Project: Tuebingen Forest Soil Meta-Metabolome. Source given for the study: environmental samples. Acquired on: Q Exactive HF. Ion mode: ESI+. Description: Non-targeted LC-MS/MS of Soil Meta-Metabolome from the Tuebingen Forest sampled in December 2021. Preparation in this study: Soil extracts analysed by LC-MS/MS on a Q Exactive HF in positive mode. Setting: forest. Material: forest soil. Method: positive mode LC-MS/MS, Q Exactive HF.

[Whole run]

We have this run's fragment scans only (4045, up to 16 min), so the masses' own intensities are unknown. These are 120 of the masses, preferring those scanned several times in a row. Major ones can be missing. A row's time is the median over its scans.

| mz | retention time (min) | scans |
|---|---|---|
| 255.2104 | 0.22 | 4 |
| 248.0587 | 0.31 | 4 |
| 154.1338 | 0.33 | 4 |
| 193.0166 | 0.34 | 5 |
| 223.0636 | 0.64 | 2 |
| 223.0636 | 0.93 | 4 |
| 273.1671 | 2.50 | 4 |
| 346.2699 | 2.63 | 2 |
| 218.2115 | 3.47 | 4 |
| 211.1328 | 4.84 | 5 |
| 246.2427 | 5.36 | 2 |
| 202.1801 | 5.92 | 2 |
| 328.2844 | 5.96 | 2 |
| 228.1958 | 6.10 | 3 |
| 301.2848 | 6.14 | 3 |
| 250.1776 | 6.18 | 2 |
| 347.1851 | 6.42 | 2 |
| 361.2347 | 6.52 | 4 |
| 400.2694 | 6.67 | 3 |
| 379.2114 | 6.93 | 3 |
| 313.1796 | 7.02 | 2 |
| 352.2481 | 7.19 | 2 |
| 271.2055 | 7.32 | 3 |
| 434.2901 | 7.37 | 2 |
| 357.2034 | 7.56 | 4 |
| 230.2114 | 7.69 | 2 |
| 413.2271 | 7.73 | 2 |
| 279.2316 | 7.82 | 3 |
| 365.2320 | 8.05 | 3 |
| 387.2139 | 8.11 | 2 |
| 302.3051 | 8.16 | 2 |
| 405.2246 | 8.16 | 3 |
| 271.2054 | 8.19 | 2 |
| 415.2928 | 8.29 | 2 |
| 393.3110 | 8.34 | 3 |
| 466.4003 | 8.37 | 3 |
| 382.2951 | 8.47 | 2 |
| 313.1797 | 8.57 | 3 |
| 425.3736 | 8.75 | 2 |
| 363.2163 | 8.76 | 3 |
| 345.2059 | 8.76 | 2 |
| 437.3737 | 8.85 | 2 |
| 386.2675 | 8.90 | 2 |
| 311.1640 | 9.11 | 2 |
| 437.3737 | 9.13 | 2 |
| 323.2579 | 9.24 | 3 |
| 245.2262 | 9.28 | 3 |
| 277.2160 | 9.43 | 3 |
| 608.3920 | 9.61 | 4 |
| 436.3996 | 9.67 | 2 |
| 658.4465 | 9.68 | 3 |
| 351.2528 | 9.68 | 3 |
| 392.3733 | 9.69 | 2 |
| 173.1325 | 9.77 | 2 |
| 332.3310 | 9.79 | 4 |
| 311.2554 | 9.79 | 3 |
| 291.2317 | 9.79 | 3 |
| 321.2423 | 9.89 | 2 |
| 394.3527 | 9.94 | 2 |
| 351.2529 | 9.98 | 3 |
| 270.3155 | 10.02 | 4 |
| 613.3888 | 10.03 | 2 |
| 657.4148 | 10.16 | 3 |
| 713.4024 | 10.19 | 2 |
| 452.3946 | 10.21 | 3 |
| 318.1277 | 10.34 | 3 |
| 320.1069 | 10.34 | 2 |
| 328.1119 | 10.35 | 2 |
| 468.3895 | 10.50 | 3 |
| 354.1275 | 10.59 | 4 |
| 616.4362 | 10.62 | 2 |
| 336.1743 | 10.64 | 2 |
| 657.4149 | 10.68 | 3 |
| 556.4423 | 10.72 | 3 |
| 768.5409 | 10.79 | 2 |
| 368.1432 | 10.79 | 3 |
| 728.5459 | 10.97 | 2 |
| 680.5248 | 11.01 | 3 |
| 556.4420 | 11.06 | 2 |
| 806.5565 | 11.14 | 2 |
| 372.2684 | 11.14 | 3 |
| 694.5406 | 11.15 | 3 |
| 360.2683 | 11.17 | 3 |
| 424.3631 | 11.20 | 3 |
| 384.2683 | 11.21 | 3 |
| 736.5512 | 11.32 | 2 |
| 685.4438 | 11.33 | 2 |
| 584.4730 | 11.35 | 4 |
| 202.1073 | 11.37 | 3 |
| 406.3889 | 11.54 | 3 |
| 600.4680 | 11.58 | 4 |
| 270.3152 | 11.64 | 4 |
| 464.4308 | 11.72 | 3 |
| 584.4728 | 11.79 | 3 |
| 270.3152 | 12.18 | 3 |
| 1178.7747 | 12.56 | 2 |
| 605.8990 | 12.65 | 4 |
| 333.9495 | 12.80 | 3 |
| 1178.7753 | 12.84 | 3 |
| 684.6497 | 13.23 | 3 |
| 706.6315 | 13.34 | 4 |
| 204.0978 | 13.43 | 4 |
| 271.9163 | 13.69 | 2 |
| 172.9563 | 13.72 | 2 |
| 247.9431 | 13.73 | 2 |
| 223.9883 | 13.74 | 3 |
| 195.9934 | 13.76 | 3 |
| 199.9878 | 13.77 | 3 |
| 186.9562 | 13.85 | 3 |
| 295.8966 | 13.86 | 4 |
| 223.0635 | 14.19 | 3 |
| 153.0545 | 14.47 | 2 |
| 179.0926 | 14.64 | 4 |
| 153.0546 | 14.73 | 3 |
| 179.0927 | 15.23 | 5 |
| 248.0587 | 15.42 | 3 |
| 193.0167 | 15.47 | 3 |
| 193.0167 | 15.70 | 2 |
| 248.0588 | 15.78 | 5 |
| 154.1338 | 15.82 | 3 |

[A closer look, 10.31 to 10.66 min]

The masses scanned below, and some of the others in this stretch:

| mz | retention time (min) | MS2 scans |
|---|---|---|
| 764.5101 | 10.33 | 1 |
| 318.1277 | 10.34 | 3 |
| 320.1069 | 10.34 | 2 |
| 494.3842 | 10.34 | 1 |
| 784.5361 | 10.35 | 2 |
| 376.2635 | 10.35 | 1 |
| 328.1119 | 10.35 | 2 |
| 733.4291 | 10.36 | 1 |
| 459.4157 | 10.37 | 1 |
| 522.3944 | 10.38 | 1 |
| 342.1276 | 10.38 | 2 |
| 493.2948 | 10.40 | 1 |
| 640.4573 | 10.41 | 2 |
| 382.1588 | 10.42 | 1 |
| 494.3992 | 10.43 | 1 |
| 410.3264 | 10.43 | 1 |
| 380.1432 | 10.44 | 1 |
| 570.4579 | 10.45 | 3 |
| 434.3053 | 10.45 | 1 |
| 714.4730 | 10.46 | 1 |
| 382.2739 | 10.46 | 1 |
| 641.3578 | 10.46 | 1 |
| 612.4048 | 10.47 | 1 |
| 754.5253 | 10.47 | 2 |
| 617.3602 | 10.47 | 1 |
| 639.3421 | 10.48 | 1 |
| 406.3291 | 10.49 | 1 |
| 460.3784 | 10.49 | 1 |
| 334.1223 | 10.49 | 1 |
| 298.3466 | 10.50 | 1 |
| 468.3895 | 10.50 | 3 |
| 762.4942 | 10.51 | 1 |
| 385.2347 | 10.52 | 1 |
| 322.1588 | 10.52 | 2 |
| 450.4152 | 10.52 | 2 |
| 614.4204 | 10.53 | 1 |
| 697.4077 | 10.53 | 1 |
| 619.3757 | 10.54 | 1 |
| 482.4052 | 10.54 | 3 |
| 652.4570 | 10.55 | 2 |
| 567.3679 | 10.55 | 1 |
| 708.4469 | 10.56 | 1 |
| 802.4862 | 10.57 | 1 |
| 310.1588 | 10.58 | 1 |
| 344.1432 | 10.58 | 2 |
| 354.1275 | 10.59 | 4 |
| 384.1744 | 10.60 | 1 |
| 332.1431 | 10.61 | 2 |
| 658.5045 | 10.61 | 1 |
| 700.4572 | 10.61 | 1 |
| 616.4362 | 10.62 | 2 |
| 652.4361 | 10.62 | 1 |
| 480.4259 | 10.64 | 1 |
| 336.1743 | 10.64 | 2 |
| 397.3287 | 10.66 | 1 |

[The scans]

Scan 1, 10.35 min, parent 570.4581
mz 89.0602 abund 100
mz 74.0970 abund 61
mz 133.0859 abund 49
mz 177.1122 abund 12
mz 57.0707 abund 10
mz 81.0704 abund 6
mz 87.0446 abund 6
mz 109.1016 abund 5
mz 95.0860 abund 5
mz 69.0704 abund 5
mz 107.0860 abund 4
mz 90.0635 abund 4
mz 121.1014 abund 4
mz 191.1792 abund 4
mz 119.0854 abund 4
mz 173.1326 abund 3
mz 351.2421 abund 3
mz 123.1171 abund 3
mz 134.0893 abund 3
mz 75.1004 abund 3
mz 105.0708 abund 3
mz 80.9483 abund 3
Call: Ion formula probably C29H64NO9+. Likely class: Organooxygen compounds.
Assigned peaks:
- 57.0707: C4H9+
- 69.0704: C5H9+
- 81.0704: C6H9+
- 87.0446: C4H7O2+
- 89.0602: C4H9O2+
- 95.0860: C7H11+
- 107.0860: C8H11+
- 109.1016: C8H13+
- 177.1122: C8H17O4+

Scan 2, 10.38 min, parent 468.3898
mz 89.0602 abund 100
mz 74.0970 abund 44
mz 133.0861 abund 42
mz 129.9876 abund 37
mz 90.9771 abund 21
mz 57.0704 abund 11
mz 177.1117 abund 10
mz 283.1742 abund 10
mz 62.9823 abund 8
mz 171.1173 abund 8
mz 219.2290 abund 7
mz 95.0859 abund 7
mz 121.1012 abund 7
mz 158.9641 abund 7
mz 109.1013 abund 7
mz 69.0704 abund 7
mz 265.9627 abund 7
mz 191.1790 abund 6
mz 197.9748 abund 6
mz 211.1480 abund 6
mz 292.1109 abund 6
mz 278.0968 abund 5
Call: Ion formula probably C24H54NO7+.
Assigned peaks:
- 57.0704: C4H9+
- 69.0704: C5H9+
- 95.0859: C7H11+
- 109.1013: C8H13+
- 171.1173: C13H15+
- 191.1790: C14H23+
- 211.1480: C16H19+

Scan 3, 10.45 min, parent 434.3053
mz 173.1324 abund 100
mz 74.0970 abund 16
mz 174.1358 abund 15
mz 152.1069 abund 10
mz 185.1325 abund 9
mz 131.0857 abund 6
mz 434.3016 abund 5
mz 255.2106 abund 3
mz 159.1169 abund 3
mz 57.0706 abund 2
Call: Formula candidates: C29H40NO2+, score 0.84. If C29H40NO2+: fragments: 185.1325 C14H17+, 173.1324 C13H17+, 152.1069 C9H14NO+, 131.0857 C10H11+, 74.0970 C4H12N+.

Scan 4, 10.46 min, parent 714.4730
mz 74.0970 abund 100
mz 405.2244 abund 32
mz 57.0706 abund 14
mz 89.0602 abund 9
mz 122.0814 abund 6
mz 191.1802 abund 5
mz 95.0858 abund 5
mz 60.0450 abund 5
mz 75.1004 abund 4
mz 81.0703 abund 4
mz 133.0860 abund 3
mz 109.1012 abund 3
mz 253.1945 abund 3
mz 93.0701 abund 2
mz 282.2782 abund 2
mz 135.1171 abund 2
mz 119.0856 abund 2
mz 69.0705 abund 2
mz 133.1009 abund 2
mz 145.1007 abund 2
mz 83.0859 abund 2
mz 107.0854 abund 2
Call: Fragments with one fitting formula: 122.0814 C4H12NO3+, 95.0858 C7H11+, 89.0602 C4H9O2+, 74.0970 C4H12N+.

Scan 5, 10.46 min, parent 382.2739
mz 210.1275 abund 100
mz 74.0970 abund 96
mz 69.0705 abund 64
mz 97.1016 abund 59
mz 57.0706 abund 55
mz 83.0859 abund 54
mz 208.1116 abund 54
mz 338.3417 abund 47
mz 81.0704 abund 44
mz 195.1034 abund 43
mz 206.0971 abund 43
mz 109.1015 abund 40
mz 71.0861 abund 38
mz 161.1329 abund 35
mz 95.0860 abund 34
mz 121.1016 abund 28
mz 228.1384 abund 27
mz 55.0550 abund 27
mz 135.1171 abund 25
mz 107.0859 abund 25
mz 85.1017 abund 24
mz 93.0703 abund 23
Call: Fragments with one fitting formula: 161.1329 C12H17+, 135.1171 C10H15+, 109.1015 C8H13+, 107.0859 C8H11+, 97.1016 C7H13+, 95.0860 C7H11+, 93.0703 C7H9+, 85.1017 C6H13+, 83.0859 C6H11+, 81.0704 C6H9+, 74.0970 C4H12N+.

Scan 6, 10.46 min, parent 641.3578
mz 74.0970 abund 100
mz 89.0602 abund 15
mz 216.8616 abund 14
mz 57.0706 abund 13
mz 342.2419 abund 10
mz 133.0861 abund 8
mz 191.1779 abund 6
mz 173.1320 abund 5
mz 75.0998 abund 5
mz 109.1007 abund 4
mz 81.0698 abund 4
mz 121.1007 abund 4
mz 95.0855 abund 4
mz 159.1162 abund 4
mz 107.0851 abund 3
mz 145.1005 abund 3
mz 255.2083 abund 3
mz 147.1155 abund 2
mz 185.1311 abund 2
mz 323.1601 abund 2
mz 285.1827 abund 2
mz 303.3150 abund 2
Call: Fragments with one fitting formula: 89.0602 C4H9O2+.

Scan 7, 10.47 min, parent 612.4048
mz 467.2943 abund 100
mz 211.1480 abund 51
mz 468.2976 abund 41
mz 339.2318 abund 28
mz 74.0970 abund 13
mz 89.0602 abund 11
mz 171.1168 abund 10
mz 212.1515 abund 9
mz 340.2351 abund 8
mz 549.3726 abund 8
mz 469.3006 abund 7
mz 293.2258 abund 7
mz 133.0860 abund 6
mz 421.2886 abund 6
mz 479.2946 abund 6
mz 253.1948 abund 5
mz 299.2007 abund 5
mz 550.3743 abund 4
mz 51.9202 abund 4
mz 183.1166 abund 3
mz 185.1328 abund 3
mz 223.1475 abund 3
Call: Fragments with one fitting formula: 171.1168 C13H15+, 89.0602 C4H9O2+, 74.0970 C4H12N+.

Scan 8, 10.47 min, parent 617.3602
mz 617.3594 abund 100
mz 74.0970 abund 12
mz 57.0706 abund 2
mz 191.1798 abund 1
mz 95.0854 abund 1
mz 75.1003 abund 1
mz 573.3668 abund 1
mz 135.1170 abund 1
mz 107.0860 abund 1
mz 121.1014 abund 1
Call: Fragments with one fitting formula: 135.1170 C10H15+, 95.0854 C7H11+.

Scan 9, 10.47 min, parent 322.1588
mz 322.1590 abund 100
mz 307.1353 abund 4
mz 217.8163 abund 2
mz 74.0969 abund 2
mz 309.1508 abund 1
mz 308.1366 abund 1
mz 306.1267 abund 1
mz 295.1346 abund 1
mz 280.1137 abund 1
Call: Ion formula probably C24H20N+.

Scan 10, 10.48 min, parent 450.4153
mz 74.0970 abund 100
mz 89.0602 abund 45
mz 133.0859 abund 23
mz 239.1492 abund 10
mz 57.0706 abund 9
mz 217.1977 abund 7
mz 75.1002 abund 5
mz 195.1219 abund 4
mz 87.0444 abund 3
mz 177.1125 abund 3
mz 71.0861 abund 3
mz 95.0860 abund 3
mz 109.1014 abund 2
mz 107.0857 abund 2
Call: Ion formula probably C25H56NO5+.
Assigned peaks:
- 57.0706: C4H9+

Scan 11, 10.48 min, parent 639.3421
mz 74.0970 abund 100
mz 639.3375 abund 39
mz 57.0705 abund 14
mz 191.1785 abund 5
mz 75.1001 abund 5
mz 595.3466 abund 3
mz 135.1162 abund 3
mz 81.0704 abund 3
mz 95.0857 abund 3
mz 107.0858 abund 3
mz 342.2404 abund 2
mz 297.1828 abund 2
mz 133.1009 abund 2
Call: Fragments with one fitting formula: 74.0970 C4H12N+. Formula candidates: C39H47N2O6+, score 0.22.

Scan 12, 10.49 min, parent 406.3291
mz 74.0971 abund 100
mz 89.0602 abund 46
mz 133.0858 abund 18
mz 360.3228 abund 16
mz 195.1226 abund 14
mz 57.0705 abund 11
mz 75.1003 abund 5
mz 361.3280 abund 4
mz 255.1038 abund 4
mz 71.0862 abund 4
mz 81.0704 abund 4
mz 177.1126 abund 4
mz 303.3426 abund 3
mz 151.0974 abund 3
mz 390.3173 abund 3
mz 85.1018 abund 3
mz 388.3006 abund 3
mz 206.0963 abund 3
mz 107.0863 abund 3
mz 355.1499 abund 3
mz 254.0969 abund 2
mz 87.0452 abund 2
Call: Ion formula probably C23H45NNaO3+.
Assigned peaks:
- 57.0705: C4H9+
- 74.0971: C4H12N+

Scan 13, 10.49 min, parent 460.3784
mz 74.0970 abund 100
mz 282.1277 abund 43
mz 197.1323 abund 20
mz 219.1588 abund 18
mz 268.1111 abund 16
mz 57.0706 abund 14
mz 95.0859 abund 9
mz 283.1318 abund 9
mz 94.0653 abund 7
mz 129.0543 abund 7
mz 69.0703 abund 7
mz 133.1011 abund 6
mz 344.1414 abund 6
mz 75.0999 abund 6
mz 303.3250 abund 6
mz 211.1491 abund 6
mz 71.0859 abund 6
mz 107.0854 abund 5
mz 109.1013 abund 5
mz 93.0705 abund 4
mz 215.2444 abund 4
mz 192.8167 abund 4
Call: Ion formula probably C29H50NO3+.
Assigned peaks:
- 57.0706: C4H9+
- 69.0703: C5H9+
- 71.0859: C5H11+
- 93.0705: C7H9+
- 95.0859: C7H11+
- 107.0854: C8H11+
- 109.1013: C8H13+
- 129.0543: C6H9O3+
- 197.1323: C15H17+
- 211.1491: C16H19+

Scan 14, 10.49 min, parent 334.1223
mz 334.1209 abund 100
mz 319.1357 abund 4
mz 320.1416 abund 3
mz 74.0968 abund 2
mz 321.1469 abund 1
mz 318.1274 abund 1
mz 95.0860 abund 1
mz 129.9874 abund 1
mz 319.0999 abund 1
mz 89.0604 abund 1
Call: Fragments with one fitting formula: 95.0860 C7H11+, 74.0968 C4H12N+.

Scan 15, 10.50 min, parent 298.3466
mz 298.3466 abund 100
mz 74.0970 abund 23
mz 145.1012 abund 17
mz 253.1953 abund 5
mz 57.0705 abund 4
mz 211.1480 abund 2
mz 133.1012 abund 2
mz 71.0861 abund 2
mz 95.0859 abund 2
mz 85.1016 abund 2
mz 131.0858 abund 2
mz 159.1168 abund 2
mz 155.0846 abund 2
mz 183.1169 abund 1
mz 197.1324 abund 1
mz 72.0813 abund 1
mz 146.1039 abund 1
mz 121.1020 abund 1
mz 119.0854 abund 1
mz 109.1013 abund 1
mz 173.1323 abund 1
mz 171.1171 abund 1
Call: Ion formula C20H44N+; adduct and structure open. Likely class: Organonitrogen compounds.
Assigned peaks:
- 57.0705: C4H9+
- 71.0861: C5H11+
- 72.0813: C4H10N+
- 74.0970: C4H12N+
- 85.1016: C6H13+
- 298.3466: precursor

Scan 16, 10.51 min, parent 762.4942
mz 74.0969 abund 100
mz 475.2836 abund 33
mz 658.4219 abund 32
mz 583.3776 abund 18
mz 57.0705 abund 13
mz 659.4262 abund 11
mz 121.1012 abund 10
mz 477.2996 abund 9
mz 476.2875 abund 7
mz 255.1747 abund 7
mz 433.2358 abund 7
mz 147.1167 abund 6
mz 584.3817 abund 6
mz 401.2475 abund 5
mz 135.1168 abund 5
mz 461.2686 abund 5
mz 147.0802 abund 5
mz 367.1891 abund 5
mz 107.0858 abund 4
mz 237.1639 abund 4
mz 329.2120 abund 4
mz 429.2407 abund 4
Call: Fragments with one fitting formula: 147.1167 C11H15+, 135.1168 C10H15+, 74.0969 C4H12N+.

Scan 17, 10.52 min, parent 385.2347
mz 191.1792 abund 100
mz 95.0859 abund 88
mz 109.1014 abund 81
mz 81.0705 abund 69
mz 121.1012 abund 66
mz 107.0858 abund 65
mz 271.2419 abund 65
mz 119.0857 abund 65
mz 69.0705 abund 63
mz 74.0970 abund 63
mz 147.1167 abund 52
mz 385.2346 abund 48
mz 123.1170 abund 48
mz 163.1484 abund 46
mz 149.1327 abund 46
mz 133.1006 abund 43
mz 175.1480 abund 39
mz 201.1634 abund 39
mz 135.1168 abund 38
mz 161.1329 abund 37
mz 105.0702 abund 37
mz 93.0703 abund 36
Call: Ion formula probably C22H34NaO4+. A better scan would help confirm this.
Assigned peaks:
- 69.0705: C5H9+
- 81.0705: C6H9+
- 93.0703: C7H9+
- 95.0859: C7H11+
- 105.0702: C8H9+
- 107.0858: C8H11+
- 109.1014: C8H13+
- 119.0857: C9H11+
- 123.1170: C9H15+
- 135.1168: C10H15+
- 147.1167: C11H15+
- 149.1327: C11H17+
- 161.1329: C12H17+
- 163.1484: C12H19+
- 175.1480: C13H19+
- 191.1792: C14H23+
- 201.1634: C15H21+
- 271.2419: C20H31+
- 385.2346: precursor

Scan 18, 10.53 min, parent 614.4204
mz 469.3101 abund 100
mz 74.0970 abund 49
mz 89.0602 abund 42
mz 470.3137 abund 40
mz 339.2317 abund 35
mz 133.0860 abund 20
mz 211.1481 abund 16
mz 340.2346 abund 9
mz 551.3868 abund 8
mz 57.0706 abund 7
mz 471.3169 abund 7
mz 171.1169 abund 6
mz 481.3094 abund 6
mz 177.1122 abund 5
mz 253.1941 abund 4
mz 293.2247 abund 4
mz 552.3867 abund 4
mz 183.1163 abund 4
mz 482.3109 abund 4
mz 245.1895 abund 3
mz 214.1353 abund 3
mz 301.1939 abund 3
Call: Fragments with one fitting formula: 171.1169 C13H15+, 89.0602 C4H9O2+, 74.0970 C4H12N+.

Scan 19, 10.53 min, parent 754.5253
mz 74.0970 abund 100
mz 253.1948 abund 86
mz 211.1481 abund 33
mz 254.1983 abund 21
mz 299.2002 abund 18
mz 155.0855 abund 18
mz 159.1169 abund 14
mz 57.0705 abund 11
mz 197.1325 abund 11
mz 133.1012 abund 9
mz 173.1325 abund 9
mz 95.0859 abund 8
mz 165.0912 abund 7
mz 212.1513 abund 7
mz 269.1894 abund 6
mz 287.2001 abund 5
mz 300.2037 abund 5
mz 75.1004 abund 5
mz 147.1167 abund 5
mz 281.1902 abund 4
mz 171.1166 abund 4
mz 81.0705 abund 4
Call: Fragments with one fitting formula: 173.1325 C13H17+, 165.0912 C10H13O2+, 159.1169 C12H15+, 155.0855 C12H11+, 95.0859 C7H11+, 74.0970 C4H12N+.

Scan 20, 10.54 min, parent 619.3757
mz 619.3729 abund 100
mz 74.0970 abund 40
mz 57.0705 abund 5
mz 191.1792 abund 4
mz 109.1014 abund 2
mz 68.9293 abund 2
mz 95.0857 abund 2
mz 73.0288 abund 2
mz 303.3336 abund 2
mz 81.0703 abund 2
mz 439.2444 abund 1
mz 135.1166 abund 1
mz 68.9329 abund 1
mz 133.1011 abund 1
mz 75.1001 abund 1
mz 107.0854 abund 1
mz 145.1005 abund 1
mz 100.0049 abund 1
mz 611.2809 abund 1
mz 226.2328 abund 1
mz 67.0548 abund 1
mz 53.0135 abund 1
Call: Fragments with one fitting formula: 109.1014 C8H13+, 74.0970 C4H12N+.

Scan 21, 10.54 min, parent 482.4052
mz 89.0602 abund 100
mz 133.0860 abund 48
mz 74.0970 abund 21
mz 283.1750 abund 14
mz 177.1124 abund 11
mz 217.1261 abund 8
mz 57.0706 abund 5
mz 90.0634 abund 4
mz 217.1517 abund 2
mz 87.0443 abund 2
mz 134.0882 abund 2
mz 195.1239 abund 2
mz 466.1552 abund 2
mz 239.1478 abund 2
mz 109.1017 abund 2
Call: Ion formula C25H56NO7+; adduct and structure open. Likely class: Organooxygen compounds.
Assigned peaks:
- 57.0706: C4H9+
- 283.1750: C12H27O7+

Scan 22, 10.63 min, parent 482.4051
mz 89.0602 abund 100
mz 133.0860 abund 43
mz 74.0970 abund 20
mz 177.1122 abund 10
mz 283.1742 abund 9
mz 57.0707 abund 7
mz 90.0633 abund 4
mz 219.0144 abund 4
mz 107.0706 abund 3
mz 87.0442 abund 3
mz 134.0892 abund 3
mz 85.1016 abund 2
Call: Likely formula C25H52O7 ([M+NH4]+, ion C25H56NO7+). Likely class: Organooxygen compounds.
Assigned peaks:
- 57.0707: C4H9+
Structure candidates for C25H52O7 [M+NH4]+, most likely first:
- CCCCCCCCCCCCCOCCOCCOCCOCCOCCOCCO, p=0.21
- CCCCCCCCCCCC(C)OCCOCCOCCOCCOCCOCCO (in silico), p=0.12
- CC(C)CCCCCCCCCCOCCOCCOCCOCCOCCOCCO, p=0.03
- none of these, p=0.64

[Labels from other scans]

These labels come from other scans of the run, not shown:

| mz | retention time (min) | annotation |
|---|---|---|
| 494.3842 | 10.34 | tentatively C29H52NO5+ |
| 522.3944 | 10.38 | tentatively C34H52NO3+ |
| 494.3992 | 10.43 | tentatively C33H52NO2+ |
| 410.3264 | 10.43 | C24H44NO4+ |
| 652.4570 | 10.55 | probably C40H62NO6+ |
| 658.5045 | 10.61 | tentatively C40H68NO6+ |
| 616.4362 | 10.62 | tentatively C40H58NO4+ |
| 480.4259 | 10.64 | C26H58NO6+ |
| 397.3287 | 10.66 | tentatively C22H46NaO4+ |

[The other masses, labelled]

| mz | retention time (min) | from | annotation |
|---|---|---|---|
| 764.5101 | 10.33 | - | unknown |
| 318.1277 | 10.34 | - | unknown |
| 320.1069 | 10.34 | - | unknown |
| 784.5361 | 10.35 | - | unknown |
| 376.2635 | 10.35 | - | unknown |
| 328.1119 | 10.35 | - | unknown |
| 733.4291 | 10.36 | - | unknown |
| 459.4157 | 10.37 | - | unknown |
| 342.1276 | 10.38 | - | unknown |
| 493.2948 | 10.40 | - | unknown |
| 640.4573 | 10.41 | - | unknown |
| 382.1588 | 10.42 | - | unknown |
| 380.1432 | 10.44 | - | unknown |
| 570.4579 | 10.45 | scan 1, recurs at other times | tentatively C29H64NO9+ (perhaps background, or a peak's tail) |
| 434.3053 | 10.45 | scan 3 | unknown |
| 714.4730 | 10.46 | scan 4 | unknown |
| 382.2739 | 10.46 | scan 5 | unknown |
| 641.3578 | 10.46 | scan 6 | unknown |
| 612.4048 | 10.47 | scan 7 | unknown |
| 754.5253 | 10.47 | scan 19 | unknown |
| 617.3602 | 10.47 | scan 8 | unknown |
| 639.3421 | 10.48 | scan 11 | unknown |
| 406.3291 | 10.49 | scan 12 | tentatively C23H45NNaO3+ |
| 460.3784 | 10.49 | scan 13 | tentatively C29H50NO3+ |
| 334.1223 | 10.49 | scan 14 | unknown |
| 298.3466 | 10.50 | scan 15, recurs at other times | C20H44N+ (perhaps background, or a peak's tail) |
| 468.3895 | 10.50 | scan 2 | tentatively C24H54NO7+ |
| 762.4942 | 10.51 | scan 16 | unknown |
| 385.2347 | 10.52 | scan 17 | tentatively C22H34NaO4+ |
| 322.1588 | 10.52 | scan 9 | tentatively C24H20N+ |
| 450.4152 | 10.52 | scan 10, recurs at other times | tentatively C25H56NO5+ (perhaps background, or a peak's tail) |
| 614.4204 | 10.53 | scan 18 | unknown |
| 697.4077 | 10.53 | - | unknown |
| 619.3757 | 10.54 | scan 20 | unknown |
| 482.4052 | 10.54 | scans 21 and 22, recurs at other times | probably C25H52O7 [M+NH4]+ (perhaps background, or a peak's tail) |
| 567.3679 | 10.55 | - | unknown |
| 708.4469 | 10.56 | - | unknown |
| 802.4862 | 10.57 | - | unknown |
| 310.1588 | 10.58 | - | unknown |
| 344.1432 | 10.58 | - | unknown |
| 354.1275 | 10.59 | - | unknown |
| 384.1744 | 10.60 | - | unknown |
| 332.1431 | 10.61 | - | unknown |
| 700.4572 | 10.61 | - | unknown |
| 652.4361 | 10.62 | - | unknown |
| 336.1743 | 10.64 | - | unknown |